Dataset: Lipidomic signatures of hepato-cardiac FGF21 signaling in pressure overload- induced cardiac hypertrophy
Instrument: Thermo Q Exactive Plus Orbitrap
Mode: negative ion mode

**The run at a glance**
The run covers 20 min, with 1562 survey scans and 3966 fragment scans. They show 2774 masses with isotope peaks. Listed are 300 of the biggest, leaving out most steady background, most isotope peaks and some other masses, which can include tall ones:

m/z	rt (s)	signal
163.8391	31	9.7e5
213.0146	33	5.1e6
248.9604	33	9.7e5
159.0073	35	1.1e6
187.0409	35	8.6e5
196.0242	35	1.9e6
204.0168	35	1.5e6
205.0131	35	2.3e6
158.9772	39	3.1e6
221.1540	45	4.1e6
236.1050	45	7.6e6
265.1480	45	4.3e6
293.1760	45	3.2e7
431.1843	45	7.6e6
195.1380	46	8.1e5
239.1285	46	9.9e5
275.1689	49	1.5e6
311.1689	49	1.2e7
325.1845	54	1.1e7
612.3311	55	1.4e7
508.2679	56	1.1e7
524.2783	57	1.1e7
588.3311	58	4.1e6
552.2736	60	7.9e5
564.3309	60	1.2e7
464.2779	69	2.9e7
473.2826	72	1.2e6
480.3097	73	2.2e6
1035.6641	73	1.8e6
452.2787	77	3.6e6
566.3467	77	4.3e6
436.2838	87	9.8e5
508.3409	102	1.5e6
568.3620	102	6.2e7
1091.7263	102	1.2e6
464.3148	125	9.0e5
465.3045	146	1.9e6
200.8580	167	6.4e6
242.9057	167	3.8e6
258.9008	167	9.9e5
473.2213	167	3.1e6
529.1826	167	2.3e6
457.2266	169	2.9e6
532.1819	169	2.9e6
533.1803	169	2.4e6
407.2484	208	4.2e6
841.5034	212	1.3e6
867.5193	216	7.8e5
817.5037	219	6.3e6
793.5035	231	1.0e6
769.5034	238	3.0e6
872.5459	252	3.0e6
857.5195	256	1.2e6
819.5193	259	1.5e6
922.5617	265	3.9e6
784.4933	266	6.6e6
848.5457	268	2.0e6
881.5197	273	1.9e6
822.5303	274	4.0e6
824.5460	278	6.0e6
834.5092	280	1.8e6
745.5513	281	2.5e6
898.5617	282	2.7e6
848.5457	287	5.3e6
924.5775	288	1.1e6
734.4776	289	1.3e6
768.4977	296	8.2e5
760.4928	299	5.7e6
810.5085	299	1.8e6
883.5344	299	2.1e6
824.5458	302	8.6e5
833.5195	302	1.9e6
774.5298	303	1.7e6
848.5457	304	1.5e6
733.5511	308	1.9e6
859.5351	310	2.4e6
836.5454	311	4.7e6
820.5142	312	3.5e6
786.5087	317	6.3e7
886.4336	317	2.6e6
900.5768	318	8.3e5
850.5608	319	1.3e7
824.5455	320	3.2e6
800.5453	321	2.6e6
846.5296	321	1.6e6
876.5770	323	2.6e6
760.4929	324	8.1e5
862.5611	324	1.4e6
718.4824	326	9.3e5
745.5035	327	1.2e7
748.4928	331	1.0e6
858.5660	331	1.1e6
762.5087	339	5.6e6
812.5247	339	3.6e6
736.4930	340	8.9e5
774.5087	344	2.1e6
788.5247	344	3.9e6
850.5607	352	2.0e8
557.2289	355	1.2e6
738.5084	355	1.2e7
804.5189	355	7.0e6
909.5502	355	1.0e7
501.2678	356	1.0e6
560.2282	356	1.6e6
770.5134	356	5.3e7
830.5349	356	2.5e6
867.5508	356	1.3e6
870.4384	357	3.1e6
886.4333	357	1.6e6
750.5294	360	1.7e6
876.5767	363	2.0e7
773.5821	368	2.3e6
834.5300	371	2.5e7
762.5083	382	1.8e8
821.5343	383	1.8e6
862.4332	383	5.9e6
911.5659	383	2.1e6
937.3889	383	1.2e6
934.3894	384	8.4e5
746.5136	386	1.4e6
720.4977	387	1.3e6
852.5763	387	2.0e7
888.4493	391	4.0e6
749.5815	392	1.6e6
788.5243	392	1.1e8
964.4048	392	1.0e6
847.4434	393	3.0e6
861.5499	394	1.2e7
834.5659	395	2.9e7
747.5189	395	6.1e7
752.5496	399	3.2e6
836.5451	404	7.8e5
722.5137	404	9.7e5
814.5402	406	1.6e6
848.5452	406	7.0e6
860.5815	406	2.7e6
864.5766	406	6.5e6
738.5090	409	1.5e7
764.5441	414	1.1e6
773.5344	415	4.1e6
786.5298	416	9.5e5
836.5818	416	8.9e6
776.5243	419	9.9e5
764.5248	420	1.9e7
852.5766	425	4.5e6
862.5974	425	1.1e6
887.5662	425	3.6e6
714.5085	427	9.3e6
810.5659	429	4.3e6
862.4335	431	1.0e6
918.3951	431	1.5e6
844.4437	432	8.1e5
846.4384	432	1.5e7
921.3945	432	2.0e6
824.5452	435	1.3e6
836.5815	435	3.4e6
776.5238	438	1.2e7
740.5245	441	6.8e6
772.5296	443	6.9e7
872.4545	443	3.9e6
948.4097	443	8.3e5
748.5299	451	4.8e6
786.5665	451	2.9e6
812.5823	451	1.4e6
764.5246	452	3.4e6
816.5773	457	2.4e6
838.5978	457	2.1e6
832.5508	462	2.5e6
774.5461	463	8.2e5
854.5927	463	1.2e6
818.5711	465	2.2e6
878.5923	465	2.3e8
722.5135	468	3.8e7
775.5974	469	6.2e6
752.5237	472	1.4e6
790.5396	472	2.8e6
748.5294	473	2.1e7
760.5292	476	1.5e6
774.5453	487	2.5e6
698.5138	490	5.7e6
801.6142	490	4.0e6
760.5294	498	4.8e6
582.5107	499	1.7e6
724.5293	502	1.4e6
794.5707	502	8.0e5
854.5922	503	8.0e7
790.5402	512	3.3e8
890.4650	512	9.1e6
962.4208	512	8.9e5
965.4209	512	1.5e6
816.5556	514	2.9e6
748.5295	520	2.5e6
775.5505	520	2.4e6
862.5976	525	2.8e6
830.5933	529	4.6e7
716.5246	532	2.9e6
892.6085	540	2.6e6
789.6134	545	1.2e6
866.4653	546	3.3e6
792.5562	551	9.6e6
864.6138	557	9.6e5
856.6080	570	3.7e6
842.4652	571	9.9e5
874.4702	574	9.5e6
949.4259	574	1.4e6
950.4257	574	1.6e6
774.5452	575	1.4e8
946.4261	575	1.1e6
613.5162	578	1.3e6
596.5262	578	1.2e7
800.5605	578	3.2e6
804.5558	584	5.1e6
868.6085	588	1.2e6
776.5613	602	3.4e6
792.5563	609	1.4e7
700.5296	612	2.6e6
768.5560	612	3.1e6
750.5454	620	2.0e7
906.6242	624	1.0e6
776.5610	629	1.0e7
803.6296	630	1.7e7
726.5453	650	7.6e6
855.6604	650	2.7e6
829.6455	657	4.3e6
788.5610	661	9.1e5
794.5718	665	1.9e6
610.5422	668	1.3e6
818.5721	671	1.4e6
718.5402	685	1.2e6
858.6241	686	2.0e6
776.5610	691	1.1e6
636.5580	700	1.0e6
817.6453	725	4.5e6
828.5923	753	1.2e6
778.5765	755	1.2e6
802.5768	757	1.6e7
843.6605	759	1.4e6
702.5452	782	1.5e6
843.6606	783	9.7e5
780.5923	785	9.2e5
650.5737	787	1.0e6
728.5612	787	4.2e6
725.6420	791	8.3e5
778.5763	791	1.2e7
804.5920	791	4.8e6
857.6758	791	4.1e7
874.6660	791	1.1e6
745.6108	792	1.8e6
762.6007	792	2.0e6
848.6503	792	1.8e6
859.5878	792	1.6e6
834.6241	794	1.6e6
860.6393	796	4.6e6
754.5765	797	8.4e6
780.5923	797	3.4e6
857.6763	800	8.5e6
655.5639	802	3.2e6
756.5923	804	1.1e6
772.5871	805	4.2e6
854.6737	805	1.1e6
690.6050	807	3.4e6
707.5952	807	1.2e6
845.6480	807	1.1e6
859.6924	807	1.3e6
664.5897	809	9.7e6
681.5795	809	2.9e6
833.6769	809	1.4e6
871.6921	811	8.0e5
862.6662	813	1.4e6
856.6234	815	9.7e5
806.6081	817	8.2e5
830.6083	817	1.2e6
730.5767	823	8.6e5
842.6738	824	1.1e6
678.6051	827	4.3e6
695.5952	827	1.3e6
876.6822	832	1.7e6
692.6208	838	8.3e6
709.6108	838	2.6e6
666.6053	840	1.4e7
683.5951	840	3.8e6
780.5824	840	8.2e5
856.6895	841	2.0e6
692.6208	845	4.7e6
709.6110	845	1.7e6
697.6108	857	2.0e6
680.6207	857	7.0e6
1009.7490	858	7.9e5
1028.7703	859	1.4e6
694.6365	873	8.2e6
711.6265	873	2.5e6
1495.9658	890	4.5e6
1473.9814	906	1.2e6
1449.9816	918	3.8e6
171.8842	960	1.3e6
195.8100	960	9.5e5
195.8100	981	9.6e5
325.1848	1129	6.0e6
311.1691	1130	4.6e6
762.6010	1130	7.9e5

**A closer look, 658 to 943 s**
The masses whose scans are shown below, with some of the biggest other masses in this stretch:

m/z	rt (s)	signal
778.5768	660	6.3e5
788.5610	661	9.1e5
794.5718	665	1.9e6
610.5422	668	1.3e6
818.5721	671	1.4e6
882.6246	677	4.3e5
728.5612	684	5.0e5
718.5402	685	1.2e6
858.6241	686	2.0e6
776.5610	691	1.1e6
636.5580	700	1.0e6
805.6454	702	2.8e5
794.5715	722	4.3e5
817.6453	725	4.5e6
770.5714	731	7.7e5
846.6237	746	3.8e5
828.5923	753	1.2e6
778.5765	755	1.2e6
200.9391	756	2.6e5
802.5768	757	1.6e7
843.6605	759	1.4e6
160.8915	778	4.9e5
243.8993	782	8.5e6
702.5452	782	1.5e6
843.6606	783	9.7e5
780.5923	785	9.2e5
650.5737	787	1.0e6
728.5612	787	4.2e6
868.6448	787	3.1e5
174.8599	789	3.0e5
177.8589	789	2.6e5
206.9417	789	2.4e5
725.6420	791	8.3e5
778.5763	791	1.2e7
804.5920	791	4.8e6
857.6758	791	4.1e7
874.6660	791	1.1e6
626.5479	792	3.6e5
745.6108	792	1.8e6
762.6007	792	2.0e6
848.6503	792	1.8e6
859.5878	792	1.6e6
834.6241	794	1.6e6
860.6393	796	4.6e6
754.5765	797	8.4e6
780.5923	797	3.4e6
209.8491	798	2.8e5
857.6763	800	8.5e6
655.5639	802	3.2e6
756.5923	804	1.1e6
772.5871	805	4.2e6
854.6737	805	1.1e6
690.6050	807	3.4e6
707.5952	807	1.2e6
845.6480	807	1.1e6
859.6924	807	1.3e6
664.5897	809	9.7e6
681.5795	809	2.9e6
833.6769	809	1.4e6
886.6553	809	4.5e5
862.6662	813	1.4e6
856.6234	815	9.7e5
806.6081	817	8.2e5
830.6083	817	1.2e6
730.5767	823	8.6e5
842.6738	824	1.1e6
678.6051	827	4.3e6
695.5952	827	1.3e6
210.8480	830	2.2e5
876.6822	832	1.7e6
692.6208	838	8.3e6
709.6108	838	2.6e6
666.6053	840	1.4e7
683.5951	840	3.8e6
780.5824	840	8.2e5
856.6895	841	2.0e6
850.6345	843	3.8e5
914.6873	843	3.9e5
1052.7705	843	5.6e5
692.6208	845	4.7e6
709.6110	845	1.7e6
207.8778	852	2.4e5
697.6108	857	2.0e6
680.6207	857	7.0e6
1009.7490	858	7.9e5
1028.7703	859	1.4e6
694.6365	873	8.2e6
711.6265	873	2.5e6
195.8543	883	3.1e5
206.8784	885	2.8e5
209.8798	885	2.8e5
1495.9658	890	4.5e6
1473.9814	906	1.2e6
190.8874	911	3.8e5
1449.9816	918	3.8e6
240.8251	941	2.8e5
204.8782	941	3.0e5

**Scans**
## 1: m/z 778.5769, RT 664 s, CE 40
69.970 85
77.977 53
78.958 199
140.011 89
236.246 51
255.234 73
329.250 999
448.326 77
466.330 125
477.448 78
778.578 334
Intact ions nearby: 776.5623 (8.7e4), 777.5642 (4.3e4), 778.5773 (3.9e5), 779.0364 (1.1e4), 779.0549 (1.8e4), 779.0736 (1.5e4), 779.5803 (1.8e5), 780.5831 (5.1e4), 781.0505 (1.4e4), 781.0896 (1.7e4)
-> Ion C45H81NO7P-, likely [M-H]- of C45H82NO7P; structure open. (p = 0.98). Likely class: Glycerophospholipids.
Peak formulas, by exact mass: 778.578 precursor; 466.330 C23H49NO6P-; 140.011 C2H7NO4P-

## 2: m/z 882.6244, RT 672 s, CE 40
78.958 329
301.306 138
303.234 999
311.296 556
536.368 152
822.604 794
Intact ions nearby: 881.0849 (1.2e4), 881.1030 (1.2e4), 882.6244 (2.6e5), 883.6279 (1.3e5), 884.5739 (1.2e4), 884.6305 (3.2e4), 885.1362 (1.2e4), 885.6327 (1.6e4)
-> Level 3: PC 20:0_20:4 | C48H88NO8P | [M+HCOO]-.

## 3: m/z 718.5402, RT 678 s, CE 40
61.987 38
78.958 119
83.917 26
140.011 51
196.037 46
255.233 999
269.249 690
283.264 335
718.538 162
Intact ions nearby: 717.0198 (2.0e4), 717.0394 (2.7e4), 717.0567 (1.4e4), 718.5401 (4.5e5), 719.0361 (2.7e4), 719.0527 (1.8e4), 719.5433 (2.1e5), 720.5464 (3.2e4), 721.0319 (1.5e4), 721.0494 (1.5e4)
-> PE 34:0, C39H78NO8P, [M-H]-; phosphatidylethanolamine by its class-specific fragments. Sum composition; the individual chains are not resolved.
Peak formulas, by exact mass: 718.538 precursor; 283.264 C18H35O2-; 269.249 C17H33O2-; 255.233 C16H31O2-; 196.037 C5H11NO5P-; 140.011 C2H7NO4P-

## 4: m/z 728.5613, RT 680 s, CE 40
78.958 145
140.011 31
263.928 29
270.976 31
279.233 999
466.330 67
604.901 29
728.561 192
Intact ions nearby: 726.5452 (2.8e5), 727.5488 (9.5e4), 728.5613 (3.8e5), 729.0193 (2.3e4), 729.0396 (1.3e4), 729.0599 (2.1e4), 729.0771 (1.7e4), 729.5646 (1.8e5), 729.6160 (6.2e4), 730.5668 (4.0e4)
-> Ion C41H79NO7P-, likely [M-H]- of C41H80NO7P; structure open. (p = 1.00). Likely class: Glycerophospholipids.
Peak formulas, by exact mass: 728.561 precursor; 466.330 C23H49NO6P-; 279.233 C18H31O2-

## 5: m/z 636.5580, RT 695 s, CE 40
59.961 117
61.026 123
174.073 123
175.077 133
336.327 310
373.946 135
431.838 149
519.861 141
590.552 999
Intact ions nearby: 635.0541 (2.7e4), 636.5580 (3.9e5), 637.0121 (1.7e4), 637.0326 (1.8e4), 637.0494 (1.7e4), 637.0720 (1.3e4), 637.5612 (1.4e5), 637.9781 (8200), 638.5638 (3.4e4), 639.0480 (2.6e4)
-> Ion formula probably C39H74NO5-. (p = 0.85).
Peak formulas, by exact mass: 590.552 C38H72NO3- (loss of CH2O2); 336.327 C22H42NO-; 175.077 C11H11O2-

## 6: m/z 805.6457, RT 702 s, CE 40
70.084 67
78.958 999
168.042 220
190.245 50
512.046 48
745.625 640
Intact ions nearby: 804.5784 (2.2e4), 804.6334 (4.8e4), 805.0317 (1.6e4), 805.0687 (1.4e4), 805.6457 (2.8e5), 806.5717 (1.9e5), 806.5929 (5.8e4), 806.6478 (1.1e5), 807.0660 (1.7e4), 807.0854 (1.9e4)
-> [M+HCOO]- of SM 38:0;O2, C43H89N2O6P (rule-based lipid annotation).
Peak formulas, by exact mass: 168.042 C4H11NO4P-

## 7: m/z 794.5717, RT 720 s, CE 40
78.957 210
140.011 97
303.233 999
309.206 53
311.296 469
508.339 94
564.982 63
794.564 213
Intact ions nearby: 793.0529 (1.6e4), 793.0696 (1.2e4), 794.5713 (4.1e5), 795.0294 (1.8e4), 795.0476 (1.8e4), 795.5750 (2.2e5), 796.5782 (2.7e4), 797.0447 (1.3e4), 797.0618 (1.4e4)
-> PE 20:0_20:4, C45H82NO8P, [M-H]-; phosphatidylethanolamine by its class-specific fragments.
Peak formulas, by exact mass: 794.564 precursor; 508.339 C25H51NO7P-; 311.296 C20H39O2-; 309.206 C18H29O4-; 303.233 C20H31O2-; 140.011 C2H7NO4P-

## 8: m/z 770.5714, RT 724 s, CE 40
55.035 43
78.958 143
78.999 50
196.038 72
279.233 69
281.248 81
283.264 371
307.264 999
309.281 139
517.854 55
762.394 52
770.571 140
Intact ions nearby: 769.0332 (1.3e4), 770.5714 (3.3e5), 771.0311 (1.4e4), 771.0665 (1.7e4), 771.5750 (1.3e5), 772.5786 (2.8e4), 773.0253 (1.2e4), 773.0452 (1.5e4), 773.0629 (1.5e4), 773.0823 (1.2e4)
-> Fragments are those of a phosphatidylethanolamine. Mass fits PE 18:0_20:2, C43H82NO8P, as [M-H]-.
Peak formulas, by exact mass: 770.571 precursor; 307.264 C20H35O2-; 283.264 C18H35O2-; 281.248 C18H33O2-; 279.233 C18H31O2-; 196.038 C5H11NO5P-

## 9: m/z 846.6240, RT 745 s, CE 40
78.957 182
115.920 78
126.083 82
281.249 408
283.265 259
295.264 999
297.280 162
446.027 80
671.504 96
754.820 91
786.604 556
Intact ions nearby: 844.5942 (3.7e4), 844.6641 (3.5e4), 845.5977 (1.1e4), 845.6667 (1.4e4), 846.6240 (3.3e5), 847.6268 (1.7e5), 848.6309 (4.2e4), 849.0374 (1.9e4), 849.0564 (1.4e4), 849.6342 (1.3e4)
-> PC 37:1, C45H88NO8P, [M+HCOO]-; phosphatidylcholine by its class-specific fragments.
Peak formulas, by exact mass: 297.280 C19H37O2-; 295.264 C19H35O2-; 281.249 C18H33O2-

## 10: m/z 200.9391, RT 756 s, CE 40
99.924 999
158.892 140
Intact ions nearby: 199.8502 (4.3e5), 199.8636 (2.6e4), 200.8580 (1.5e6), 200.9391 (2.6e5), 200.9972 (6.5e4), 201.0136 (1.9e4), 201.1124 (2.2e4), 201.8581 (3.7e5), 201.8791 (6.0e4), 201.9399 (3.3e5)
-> Reads as inorganic or metal-containing ion. (p = 0.80) The spectrum may be mixed.

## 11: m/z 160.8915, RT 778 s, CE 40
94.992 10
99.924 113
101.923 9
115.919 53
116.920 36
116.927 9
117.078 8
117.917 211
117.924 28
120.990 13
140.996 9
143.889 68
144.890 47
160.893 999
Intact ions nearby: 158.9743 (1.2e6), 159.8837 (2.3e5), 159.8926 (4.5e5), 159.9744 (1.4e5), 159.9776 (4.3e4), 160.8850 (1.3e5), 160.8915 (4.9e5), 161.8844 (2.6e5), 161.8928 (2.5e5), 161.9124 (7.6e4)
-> Reads as inorganic or metal-containing ion. (p = 0.80)

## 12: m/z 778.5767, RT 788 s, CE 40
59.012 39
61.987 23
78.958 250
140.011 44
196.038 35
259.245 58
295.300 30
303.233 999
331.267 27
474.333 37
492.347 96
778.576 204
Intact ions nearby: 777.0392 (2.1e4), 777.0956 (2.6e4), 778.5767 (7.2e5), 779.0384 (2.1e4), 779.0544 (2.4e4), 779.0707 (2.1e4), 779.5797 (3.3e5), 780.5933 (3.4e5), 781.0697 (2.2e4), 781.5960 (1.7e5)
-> Ion C45H81NO7P-, likely [M-H]- of C45H82NO7P; structure open. (p = 0.98). Likely class: Glycerophospholipids.
Peak formulas, by exact mass: 778.576 precursor; 492.347 C25H51NO6P-; 303.233 C20H31O2-

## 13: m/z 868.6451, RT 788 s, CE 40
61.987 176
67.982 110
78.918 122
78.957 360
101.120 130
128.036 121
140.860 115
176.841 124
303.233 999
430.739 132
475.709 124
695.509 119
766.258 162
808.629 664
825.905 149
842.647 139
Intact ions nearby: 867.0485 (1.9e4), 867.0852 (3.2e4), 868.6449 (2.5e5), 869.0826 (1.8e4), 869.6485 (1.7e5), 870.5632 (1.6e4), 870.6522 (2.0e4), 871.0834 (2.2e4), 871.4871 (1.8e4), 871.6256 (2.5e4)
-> The ion is C49H91NO9P-. A better scan would help confirm this.

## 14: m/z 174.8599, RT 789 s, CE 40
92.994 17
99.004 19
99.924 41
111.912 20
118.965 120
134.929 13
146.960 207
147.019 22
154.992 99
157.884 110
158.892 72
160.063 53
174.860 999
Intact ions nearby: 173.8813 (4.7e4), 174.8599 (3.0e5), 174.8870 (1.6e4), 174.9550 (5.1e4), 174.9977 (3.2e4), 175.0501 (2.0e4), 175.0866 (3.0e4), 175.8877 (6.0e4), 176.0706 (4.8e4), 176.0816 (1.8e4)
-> Reads as inorganic or metal-containing ion. (p = 0.80)

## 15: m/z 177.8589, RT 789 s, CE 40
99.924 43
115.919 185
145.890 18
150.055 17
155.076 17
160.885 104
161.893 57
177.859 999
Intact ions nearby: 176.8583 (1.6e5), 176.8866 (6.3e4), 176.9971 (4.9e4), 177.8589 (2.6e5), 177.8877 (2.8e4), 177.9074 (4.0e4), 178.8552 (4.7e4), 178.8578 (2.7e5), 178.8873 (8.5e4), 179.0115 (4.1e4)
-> Reads as inorganic or metal-containing ion. (p = 0.80)

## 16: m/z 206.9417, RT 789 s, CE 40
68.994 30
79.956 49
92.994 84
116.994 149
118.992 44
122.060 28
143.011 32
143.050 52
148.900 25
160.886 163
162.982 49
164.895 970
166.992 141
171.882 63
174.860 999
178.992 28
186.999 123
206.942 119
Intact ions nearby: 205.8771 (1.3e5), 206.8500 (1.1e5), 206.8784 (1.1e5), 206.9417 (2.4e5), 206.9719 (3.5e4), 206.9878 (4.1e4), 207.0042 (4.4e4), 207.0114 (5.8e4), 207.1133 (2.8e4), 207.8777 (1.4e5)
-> Precursor loses C3H6 to 164.895. No formula scored well. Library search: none. The spectrum may be mixed.

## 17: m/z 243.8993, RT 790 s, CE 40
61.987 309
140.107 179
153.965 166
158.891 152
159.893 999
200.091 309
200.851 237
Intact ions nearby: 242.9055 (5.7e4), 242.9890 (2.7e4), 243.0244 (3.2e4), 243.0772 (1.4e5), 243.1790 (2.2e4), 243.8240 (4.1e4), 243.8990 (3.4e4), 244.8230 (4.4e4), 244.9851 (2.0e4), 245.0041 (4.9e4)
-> Reads as inorganic or metal-containing ion. (p = 0.80) The spectrum may be mixed.

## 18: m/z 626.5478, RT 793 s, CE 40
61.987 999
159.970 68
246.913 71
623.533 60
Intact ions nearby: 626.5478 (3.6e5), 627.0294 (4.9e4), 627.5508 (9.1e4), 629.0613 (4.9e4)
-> Reads as inorganic or metal-containing ion. (p = 0.65)

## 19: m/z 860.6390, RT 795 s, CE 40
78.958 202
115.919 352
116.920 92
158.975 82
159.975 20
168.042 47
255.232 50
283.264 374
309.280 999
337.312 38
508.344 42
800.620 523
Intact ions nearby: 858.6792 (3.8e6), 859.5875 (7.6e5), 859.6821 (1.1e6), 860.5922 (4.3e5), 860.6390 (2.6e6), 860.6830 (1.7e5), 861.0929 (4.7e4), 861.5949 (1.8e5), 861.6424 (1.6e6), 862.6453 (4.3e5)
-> Fragments are those of a phosphatidylcholine. Mass fits PC 18:0_20:1, C46H90NO8P, as [M+HCOO]-. Chain lengths come from the fragments; sn-positions and double-bond positions are open.
Peak formulas, by exact mass: 309.280 C20H37O2-; 283.264 C18H35O2-; 255.232 C16H31O2-; 168.042 C4H11NO4P-

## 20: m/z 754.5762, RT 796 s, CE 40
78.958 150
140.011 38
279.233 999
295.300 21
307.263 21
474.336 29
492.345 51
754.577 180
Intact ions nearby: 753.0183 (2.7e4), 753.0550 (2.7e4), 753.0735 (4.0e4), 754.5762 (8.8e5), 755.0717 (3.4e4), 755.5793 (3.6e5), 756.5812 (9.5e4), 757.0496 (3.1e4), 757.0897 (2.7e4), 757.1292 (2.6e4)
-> Likely the lipid PE O-38:3 (C43H82NO7P, [M-H]-). (p = 0.90).
Peak formulas, by exact mass: 754.577 precursor; 492.345 C25H51NO6P-; 279.233 C18H31O2-

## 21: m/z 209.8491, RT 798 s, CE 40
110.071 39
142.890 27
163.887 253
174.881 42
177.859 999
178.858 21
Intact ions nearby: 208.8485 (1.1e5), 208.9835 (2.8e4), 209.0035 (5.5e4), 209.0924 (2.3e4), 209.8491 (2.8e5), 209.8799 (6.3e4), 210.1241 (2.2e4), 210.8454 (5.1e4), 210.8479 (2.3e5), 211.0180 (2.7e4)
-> Reads as inorganic or metal-containing ion. (p = 0.80)

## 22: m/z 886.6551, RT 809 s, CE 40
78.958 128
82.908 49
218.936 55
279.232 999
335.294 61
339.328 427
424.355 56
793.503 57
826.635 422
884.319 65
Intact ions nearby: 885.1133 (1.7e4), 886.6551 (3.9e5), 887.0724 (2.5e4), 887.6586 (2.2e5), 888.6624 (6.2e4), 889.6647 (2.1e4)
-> Lipid: PC 18:2_22:0 (C48H92NO8P, [M+HCOO]-).
Peak formulas, by exact mass: 424.355 C22H51NO4P-; 279.232 C18H31O2-

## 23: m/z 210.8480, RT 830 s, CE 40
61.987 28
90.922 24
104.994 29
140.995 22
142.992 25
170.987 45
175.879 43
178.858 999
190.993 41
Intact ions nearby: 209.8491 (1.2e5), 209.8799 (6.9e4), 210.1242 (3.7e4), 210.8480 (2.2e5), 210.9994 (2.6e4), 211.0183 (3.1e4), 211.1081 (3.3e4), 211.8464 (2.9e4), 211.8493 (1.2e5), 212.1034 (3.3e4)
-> Reads as inorganic or metal-containing ion. (p = 0.80)

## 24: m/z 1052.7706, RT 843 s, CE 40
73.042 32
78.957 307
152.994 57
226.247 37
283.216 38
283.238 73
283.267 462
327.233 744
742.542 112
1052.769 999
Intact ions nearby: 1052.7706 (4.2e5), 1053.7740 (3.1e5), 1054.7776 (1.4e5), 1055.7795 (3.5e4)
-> Ion C63H107NO9P-, likely [M-H]- of C63H108NO9P; structure open. (p = 0.90). Likely class: Glycerophospholipids.
Structure candidates for C63H108NO9P [M-H]-, most likely first: CCC=CCC=CCC=CCC=CCC=CCC=CCCC(=O)OC(COC(=O)CCCCCCCCCCCCCCCCC)COP(=O)(O)OCCNC(=O)CCCCCCCC=CCC=CCCCCC: 0.49; CCC=CCC=CCC=CCC=CCC=CCC=CCCC(=O)OCC(COP(=O)(O)OCCNC(=O)CCCCCCCC=CCC=CCCCCC)OC(=O)CCCCCCCCCCCCCCCCC: 0.19; CCC=CCC=CCC=CCC=CCC=CCC=CCCC(=O)OC(COC(=O)CCCCCCCCCC=CCC=CCCCCC)COP(=O)(O)OCCNC(=O)CCCCCCCCCCCCCCC: 0.04; other: 0.28
Peak formulas, by exact mass: 1052.769 precursor; 742.542 C48H72NO5-; 327.233 C22H31O2-

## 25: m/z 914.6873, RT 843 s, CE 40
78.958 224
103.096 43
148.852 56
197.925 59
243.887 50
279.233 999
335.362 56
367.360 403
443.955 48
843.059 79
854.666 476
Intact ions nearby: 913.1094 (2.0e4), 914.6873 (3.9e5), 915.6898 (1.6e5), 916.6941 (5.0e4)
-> PC 18:2_24:0, C50H96NO8P, [M+HCOO]-; phosphatidylcholine by its class-specific fragments.
Peak formulas, by exact mass: 279.233 C18H31O2-

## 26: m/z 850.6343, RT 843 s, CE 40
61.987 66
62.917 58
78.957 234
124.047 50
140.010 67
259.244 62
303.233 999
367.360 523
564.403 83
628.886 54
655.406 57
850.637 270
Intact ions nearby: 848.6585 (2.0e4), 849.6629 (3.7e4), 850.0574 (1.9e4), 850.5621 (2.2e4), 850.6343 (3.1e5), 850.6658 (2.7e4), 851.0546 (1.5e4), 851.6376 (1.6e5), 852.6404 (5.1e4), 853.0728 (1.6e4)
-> Ion C49H89NO8P-, likely [M-H]- of C49H90NO8P; structure open. (p = 0.98). Likely class: Glycerophospholipids.
Peak formulas, by exact mass: 850.637 precursor; 564.403 C29H59NO7P-; 303.233 C20H31O2-; 259.244 C19H31-

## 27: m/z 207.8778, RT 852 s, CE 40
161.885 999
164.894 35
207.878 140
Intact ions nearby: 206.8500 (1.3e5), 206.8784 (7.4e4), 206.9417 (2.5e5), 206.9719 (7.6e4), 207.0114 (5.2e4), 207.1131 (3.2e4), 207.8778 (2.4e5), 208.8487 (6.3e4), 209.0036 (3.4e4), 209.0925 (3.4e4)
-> Reads as inorganic or metal-containing ion. A better scan would help confirm this. (p = 0.78)

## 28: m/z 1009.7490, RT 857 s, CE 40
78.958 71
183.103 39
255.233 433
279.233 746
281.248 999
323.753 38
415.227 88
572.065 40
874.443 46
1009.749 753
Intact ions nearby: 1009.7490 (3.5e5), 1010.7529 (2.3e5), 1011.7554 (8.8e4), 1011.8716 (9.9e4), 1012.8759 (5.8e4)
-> Ion C58H106O11P-, likely [M-H]- of C58H107O11P; structure open. (p = 0.96). Likely class: Glycerophospholipids.
Peak formulas, by exact mass: 1009.749 precursor; 415.227 C28H31O3-; 281.248 C18H33O2-; 279.233 C18H31O2-; 255.233 C16H31O2-

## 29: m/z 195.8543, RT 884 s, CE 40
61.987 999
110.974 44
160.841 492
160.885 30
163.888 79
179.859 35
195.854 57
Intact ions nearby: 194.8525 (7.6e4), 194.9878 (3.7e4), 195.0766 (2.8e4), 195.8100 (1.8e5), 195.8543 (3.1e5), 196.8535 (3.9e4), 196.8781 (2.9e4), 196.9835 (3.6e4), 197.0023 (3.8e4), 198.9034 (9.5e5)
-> Reads as inorganic or metal-containing ion. A better scan would help confirm this. (p = 0.78)

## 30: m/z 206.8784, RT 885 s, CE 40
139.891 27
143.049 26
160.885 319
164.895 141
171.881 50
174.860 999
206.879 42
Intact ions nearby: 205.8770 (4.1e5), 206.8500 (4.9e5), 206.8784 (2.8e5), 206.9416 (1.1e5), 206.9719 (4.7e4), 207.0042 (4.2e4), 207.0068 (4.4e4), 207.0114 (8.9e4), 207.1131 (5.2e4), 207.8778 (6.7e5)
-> Reads as inorganic or metal-containing ion. (p = 0.80) The spectrum may be mixed.

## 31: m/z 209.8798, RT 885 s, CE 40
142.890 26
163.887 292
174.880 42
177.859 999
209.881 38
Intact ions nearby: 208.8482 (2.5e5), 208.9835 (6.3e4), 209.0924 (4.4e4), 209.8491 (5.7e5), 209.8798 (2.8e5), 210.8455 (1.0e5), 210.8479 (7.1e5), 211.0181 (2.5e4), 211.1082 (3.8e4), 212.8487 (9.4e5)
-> Reads as inorganic or metal-containing ion. (p = 0.80) The spectrum may be mixed.

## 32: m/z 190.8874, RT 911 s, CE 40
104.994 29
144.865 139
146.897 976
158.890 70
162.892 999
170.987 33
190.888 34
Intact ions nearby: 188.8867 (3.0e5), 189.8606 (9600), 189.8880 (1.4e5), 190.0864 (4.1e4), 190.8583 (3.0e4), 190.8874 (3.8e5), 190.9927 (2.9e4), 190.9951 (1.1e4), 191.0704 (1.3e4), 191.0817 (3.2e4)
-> Reads as inorganic or metal-containing ion. (p = 0.80)

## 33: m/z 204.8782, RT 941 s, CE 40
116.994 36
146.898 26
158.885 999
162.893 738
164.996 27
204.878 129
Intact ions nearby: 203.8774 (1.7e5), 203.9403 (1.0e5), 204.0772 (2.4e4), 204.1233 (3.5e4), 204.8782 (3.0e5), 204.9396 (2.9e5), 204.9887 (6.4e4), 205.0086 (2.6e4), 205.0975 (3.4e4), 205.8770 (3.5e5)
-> Reads as inorganic or metal-containing ion. (p = 0.80) The spectrum may be mixed.

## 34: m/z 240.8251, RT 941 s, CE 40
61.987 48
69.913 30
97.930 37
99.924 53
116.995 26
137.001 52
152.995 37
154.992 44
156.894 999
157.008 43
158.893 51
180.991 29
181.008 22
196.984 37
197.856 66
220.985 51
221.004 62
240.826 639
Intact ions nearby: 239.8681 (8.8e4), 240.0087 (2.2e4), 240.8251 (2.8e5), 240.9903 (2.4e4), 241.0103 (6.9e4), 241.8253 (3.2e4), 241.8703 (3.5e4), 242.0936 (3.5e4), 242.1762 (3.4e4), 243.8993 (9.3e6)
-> Reads as inorganic or metal-containing ion. (p = 0.80)

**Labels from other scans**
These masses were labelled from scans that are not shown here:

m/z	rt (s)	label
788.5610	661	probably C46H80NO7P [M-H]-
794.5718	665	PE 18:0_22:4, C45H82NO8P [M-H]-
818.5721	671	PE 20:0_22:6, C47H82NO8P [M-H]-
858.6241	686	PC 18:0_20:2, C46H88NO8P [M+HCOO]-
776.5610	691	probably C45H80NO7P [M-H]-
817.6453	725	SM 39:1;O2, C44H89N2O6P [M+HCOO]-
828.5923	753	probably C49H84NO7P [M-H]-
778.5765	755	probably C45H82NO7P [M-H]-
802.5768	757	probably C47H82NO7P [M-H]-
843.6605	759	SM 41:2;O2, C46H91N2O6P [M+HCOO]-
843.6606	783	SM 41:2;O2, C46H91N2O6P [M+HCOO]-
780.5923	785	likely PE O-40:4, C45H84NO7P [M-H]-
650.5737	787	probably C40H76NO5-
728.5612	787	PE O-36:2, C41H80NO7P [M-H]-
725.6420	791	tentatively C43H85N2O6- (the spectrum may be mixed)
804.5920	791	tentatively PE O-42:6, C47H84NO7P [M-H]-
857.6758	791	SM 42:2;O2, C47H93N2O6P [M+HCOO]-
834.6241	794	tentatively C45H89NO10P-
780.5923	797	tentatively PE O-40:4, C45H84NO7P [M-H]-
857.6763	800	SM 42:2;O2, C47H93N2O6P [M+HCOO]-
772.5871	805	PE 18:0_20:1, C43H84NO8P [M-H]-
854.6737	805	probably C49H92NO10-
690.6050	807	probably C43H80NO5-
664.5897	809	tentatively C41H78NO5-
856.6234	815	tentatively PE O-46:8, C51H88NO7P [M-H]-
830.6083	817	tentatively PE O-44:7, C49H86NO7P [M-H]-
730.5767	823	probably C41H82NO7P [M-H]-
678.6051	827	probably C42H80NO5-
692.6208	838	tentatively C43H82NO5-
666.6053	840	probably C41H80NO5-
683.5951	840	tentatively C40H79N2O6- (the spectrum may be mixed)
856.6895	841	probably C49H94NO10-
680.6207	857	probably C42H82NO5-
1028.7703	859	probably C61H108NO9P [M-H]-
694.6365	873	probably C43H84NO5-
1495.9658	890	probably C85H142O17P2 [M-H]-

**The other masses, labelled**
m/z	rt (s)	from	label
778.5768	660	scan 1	probably C45H82NO7P [M-H]-
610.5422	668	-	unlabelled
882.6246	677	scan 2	PC 20:0_20:4, C48H88NO8P [M+HCOO]-
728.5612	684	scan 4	probably C41H80NO7P [M-H]-
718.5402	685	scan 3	PE 34:0, C39H78NO8P [M-H]-
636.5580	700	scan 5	tentatively C39H74NO5-
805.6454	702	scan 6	SM 38:0;O2, C43H89N2O6P [M+HCOO]-
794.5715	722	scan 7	PE 20:0_20:4, C45H82NO8P [M-H]-
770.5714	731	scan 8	PE 18:0_20:2, C43H82NO8P [M-H]-
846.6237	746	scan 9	PC 37:1, C45H88NO8P [M+HCOO]-
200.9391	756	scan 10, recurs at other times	probably an inorganic or metal-containing ion (perhaps background, or a peak's tail)
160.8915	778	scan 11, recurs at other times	probably an inorganic or metal-containing ion (perhaps background, or a peak's tail)
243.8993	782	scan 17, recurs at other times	probably an inorganic or metal-containing ion (perhaps background, or a peak's tail)
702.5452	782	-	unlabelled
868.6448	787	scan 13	probably C49H91NO9P-
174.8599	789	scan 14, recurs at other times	probably an inorganic or metal-containing ion (perhaps background, or a peak's tail)
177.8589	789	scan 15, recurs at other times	probably an inorganic or metal-containing ion (perhaps background, or a peak's tail)
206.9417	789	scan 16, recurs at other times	unlabelled (perhaps background, or a peak's tail)
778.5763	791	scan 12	probably C45H82NO7P [M-H]-
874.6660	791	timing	probably [M+NO3]- of the molecule that gives 857.6758 (SM 42:2;O2)
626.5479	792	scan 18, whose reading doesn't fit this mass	unlabelled
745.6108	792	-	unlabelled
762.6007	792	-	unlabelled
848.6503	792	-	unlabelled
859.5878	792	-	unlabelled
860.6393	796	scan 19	PC 18:0_20:1, C46H90NO8P [M+HCOO]-
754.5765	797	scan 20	likely PE O-38:3, C43H82NO7P [M-H]-
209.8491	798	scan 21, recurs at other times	probably an inorganic or metal-containing ion (perhaps background, or a peak's tail)
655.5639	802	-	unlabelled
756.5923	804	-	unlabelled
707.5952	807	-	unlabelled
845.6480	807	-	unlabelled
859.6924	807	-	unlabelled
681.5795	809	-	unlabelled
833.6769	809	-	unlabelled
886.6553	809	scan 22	PC 18:2_22:0, C48H92NO8P [M+HCOO]-
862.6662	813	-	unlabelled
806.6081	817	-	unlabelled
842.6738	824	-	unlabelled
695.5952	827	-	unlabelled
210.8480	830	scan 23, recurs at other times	probably an inorganic or metal-containing ion (perhaps background, or a peak's tail)
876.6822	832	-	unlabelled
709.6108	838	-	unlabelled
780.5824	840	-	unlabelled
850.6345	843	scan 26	probably C49H90NO8P [M-H]-
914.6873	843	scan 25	PC 18:2_24:0, C50H96NO8P [M+HCOO]-
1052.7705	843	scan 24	probably C63H108NO9P [M-H]-
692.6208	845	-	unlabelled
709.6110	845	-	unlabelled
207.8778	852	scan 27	probably an inorganic or metal-containing ion
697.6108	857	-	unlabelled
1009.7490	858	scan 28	probably C58H107O11P [M-H]-
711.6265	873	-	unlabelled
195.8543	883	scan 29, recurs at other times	probably an inorganic or metal-containing ion (perhaps background, or a peak's tail)
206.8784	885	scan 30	probably an inorganic or metal-containing ion
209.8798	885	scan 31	probably an inorganic or metal-containing ion
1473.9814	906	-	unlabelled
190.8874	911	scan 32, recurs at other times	probably an inorganic or metal-containing ion (perhaps background, or a peak's tail)
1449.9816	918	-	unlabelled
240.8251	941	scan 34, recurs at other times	probably an inorganic or metal-containing ion (perhaps background, or a peak's tail)
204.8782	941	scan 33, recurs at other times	probably an inorganic or metal-containing ion (perhaps background, or a peak's tail)

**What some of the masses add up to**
- At 791 s, 2 masses probably come from one molecule, SM 42:2;O2 (C47H93N2O6P): 857.6758 [M+HCOO]- and 874.6660 [M+NO3]-.